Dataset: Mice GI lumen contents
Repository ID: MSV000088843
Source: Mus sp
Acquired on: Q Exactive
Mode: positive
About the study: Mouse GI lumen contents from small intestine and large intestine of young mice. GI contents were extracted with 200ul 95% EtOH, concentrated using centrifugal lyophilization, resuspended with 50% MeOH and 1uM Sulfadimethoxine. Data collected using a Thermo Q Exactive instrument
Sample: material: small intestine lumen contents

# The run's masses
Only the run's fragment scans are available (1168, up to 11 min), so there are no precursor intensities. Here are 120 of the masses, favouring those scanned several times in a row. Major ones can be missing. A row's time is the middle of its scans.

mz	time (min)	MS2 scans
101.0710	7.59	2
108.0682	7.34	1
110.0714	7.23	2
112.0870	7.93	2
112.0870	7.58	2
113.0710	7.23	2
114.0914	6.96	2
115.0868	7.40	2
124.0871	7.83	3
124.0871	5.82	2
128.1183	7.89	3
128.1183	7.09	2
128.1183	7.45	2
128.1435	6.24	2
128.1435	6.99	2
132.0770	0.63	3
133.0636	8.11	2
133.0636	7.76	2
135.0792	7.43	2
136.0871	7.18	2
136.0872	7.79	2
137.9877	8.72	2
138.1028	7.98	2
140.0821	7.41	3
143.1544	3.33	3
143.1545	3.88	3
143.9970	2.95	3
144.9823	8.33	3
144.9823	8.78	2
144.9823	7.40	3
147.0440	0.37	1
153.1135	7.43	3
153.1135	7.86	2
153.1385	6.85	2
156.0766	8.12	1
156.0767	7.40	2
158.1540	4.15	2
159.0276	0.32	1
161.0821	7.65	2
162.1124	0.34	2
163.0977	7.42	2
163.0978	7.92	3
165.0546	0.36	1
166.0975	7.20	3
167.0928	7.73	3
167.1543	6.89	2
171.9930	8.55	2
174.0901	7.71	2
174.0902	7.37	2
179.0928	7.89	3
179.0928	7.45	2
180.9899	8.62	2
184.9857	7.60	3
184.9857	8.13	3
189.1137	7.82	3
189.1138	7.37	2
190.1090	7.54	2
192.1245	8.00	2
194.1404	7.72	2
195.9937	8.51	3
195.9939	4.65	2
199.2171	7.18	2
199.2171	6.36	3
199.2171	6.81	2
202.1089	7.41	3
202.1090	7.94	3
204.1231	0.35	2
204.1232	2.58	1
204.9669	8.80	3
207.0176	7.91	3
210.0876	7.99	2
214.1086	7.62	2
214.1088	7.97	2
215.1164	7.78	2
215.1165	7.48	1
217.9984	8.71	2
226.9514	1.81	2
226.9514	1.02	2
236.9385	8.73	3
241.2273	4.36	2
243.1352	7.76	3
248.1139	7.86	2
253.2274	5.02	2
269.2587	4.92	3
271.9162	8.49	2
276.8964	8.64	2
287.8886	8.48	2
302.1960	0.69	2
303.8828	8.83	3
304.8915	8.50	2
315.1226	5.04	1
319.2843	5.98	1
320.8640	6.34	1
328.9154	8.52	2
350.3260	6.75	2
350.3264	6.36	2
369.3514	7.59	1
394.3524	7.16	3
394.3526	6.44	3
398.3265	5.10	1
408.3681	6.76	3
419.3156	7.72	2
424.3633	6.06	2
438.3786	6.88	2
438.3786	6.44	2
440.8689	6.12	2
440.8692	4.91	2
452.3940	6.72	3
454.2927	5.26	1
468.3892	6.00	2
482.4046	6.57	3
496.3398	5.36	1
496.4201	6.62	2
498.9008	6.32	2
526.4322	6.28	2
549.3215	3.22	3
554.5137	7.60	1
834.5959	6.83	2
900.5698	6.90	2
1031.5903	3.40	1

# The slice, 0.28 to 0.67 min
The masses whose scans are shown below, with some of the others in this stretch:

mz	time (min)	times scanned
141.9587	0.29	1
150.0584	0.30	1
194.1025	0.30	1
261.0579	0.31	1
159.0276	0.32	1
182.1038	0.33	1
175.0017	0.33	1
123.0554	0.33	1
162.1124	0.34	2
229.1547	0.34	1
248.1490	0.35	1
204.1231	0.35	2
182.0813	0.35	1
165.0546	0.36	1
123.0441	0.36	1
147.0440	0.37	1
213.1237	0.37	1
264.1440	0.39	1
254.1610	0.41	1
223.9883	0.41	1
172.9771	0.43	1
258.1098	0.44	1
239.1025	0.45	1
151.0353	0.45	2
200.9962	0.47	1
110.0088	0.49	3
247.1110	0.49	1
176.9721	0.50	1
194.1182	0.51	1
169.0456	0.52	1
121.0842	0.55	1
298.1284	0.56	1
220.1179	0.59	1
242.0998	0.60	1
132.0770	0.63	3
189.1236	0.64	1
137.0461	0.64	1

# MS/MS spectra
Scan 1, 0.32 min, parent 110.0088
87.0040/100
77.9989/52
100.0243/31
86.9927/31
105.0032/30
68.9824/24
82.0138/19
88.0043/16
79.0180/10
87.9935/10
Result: Reads as magnesium adduct ion (MgC3H4NO2+). Confidence 0.96.

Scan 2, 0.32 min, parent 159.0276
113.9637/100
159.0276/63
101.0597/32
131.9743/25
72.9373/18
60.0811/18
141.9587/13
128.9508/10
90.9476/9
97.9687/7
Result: Reads as inorganic or metal-containing ion. Confidence 0.80.

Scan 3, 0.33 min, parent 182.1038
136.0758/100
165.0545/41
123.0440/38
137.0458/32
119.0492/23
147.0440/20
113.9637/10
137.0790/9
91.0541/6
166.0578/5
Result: Precursor loses C2H7N to 137.0458. Low-mass fragments fit 137.0458 C5H5N4O+, 136.0758 C8H10NO+, 123.0440 C7H7O2+. No formula scored well. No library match.

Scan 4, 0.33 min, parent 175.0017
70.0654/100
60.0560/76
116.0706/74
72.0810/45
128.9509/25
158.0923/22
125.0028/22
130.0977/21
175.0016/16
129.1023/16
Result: No formula scored well. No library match.

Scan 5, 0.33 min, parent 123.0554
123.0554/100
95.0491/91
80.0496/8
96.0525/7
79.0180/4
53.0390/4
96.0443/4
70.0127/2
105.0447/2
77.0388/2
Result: Ion formula C6H7N2O+; adduct and structure open.

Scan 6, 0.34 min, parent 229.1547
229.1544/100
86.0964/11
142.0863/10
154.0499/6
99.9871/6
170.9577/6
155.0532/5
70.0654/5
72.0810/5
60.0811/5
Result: C11H21N2O3+; most likely C11H20N2O3 as [M+H]+. No structure assigned. Confidence 0.75. Likely class: Carboxylic acids and derivatives.
Peaks:
- 229.1544 precursor
- 142.0863 C7H12NO2+ (loss of C4H9NO)
- 86.0964 C5H12N+ (loss of C6H9NO3)
- 72.0810 C4H10N+ (loss of C7H11NO3)
- 70.0654 C4H8N+ (loss of C7H13NO3)
- 60.0811 C3H10N+ (loss of C8H11NO3)

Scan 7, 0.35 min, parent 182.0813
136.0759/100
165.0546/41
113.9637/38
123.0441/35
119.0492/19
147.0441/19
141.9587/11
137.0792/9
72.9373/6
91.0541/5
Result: Best structure, with high confidence: Tyrosine, NC(Cc1ccc(O)cc1)C(=O)O (C9H11NO3, [M+H]+). Confidence 0.94. Likely class: Carboxylic acids and derivatives.
Peaks:
- 165.0546 C9H9O3+ (loss of NH3)
- 147.0441 C9H7O2+ (loss of H2O + NH3)
- 136.0759 C8H10NO+ tyrosine immonium
- 123.0441 C7H7O2+ (loss of C2H5NO)
- 119.0492 C8H7O+ (loss of CH5NO2)
- 91.0541 C7H7+ benzyl/tropylium
Candidates for C9H11NO3 [M+H]+, with the chance of each:
- Tyrosine, NC(Cc1ccc(O)cc1)C(=O)O, p=0.94
- none of these, p=0.06

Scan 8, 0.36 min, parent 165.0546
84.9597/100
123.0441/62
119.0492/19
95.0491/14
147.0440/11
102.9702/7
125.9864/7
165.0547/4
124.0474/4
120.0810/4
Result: Appears at about the same time as scan 7, and the two masses fit one molecule, C9H11NO3, as [M+H]+ there and [M+H-NH3]+ here. That would make the ion C9H9O3+.
Peaks:
- 165.0547 precursor
- 147.0440 C9H7O2+ (loss of H2O)
- 123.0441 C7H7O2+ (loss of C2H2O)
- 119.0492 C8H7O+ (loss of CH2O2)
- 95.0491 C6H7O+ (loss of C3H2O2)

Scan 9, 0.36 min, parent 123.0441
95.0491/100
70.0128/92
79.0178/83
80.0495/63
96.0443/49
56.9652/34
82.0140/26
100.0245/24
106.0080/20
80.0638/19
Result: C7H7O2+; most likely C7H6O2 as [M+H]+. No structure assigned.

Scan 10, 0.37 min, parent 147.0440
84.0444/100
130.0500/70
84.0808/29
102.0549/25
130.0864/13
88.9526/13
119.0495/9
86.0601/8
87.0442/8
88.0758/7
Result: Low-mass fragments fit 86.0601 C4H8NO+, 84.0808 C5H10N+, 84.0444 C4H6NO+. No formula scored well. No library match.

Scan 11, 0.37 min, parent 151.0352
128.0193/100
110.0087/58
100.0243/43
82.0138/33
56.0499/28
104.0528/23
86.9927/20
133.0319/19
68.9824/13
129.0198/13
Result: Reads as magnesium adduct ion (MgC5H7N2O2+). This scan alone may not settle the call. Confidence 0.77.

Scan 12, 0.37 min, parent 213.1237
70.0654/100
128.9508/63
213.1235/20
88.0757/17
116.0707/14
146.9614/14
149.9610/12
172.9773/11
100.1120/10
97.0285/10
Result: Tentatively Pro-Pro, O=C(O)C1CCCN1C(=O)C1CCCN1 or a related isomer (C10H16N2O3, [M+H]+). Confidence 0.53. Likely class: Carboxylic acids and derivatives.
Peaks:
- 213.1235 precursor
- 116.0707 C5H10NO2+ (loss of C5H7NO)
- 100.1120 C6H14N+ (loss of C4H3NO3)
- 97.0285 C5H5O2+ (loss of C5H12N2O)
- 88.0757 C4H10NO+ (loss of C6H7NO2)
- 70.0654 C4H8N+ (loss of C6H9NO3)

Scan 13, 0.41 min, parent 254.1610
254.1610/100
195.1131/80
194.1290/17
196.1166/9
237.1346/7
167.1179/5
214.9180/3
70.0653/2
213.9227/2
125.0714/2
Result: Tentatively Verpacamide A, NC(N)=NCCCC1NC(=O)C2CCCN2C1=O or a related isomer (C11H19N5O2, [M+H]+). Confidence 0.59. Likely class: Carboxylic acids and derivatives.
Peaks:
- 254.1610 precursor
- 237.1346 C11H17N4O2+ (loss of NH3)
- 195.1131 C10H15N2O2+ (loss of CH5N3)
- 194.1290 C10H16N3O+ (loss of CH4N2O)
- 167.1179 C9H15N2O+ (loss of C2H5N3O)

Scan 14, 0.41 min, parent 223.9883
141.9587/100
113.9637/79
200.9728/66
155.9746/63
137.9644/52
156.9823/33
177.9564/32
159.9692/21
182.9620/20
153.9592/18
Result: Reads as inorganic or metal-containing ion. Confidence 0.80.

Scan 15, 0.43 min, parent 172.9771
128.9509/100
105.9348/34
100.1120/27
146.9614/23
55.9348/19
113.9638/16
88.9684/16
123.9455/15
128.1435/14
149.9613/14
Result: Reads as inorganic or metal-containing ion. Confidence 0.80.

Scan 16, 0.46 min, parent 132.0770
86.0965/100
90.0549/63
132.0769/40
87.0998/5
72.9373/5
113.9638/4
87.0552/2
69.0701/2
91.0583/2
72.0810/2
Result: Ion formula C4H10N3O2+; adduct and structure open.

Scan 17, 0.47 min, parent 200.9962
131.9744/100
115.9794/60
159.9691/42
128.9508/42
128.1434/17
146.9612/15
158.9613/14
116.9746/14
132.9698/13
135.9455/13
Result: Reads as inorganic or metal-containing ion. Confidence 0.80.

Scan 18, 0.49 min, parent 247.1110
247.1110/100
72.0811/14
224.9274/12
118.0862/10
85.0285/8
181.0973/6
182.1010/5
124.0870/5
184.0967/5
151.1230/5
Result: Tentative composition C10H19N2O3S+. Confidence 0.53.
Peaks:
- 247.1110 precursor
- 184.0967 C9H14NO3+ (loss of CH5NS)
- 181.0973 C9H13N2O2+
- 151.1230 C9H15N2+ (loss of CH4O3S)
- 118.0862 C5H12NO2+ (loss of C5H7NOS)
- 85.0285 C4H5O2+ (loss of C6H14N2OS)
- 72.0811 C4H10N+ (loss of C6H9NO3S)

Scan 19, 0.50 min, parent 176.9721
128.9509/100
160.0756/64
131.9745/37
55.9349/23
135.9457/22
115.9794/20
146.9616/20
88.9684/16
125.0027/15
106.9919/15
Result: Reads as inorganic or metal-containing ion. Confidence 0.80.

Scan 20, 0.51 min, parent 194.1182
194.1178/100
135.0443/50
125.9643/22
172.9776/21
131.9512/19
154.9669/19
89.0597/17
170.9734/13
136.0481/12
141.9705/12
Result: Ion formula C11H16NO2+; adduct and structure open. This scan alone may not settle the call.

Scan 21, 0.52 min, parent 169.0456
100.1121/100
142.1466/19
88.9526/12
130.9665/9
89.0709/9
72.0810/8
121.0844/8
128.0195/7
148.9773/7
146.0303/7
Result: No formula scored well. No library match.

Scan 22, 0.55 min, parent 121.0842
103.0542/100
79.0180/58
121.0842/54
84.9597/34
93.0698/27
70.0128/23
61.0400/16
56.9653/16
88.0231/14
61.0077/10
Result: Ion formula C8H10N+; adduct and structure open. The selected precursor is its M+1 isotope peak.

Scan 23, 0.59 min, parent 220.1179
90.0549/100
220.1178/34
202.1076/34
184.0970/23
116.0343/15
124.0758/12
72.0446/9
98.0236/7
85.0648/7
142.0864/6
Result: C9H17NO5, seen as [M+H]+. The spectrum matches pantothenic acid, CC(C)(CO)C(O)C(=O)NCCC(=O)O (MSI level 2). Belongs to Organooxygen compounds.
Peaks:
- 220.1178 precursor
- 202.1076 C9H16NO4+ (loss of H2O)
- 184.0970 C9H14NO3+ (loss of 2 H2O)
- 142.0864 C7H12NO2+ (loss of C2H6O3)
- 124.0758 C7H10NO+
- 116.0343 C4H6NO3+ (*C(=O)NCCC(=O)O)
- 98.0236 C4H4NO2+
- 90.0549 C3H8NO2+ (loss of C6H10O3)
- 85.0648 C5H9O+ (loss of C4H9NO4)
- 72.0446 C3H6NO+ (loss of C6H12O4)

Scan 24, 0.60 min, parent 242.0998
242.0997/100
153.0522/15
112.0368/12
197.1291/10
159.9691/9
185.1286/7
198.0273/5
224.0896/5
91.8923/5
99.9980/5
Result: Comes out with scan 23, and together they fit one molecule, C9H17NO5, as [M+H]+ there and [M+Na]+ here. Tentatively pantothenic acid, CC(C)(CO)C(O)C(=O)NCCC(=O)O (C9H17NO5, [M+Na]+).

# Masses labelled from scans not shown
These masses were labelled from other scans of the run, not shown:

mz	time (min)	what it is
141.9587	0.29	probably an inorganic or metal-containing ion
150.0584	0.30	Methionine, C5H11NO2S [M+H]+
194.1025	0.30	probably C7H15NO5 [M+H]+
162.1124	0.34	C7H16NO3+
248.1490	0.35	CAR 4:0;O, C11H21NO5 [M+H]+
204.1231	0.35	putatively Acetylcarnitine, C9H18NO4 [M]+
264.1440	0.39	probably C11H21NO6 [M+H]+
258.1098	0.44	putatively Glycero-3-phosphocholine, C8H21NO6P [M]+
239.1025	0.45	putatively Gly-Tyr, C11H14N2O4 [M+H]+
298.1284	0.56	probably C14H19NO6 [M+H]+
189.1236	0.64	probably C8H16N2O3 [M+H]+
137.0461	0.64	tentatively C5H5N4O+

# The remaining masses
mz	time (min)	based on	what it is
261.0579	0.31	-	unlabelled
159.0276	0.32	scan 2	probably an inorganic or metal-containing ion
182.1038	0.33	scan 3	unlabelled
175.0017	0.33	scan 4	unlabelled
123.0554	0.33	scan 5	probably C6H7N2O+
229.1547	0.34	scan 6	probably C11H20N2O3 [M+H]+
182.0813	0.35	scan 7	Tyrosine, C9H11NO3 [M+H]+
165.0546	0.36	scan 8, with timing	probably [M+H-NH3]+ of the molecule that gives 182.0813 (Tyrosine)
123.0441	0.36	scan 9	probably C7H6O2 [M+H]+
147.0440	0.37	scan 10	unlabelled
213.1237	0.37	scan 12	tentatively Pro-Pro or an isomer, C10H16N2O3 [M+H]+
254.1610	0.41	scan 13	tentatively Verpacamide A or an isomer, C11H19N5O2 [M+H]+
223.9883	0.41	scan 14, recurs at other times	probably an inorganic or metal-containing ion (perhaps background, or a peak's tail)
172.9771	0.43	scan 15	probably an inorganic or metal-containing ion
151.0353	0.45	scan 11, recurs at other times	probably a magnesium adduct ion (perhaps background, or a peak's tail)
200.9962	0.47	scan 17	probably an inorganic or metal-containing ion
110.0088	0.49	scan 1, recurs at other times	probably a magnesium adduct ion (perhaps background, or a peak's tail)
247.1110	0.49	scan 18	tentatively C10H19N2O3S+
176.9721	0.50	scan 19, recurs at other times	probably an inorganic or metal-containing ion (perhaps background, or a peak's tail)
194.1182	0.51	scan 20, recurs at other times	probably C11H16NO2+ (perhaps background, or a peak's tail)
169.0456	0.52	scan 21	unlabelled
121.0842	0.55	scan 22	perhaps an isotope peak of C8H10N+
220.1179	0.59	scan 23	putatively pantothenic acid, C9H17NO5 [M+H]+
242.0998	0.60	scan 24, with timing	probably [M+Na]+ of the molecule that gives 220.1179 (putatively pantothenic acid)
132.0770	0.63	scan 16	probably C4H10N3O2+

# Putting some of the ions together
- At 0.35 min, 2 masses probably come from one molecule, Tyrosine (C9H11NO3): 182.0813 [M+H]+ and 165.0546 [M+H-NH3]+.
- At 0.59 min, 2 masses probably come from one molecule, putatively pantothenic acid (C9H17NO5): 220.1179 [M+H]+ and 242.0998 [M+Na]+.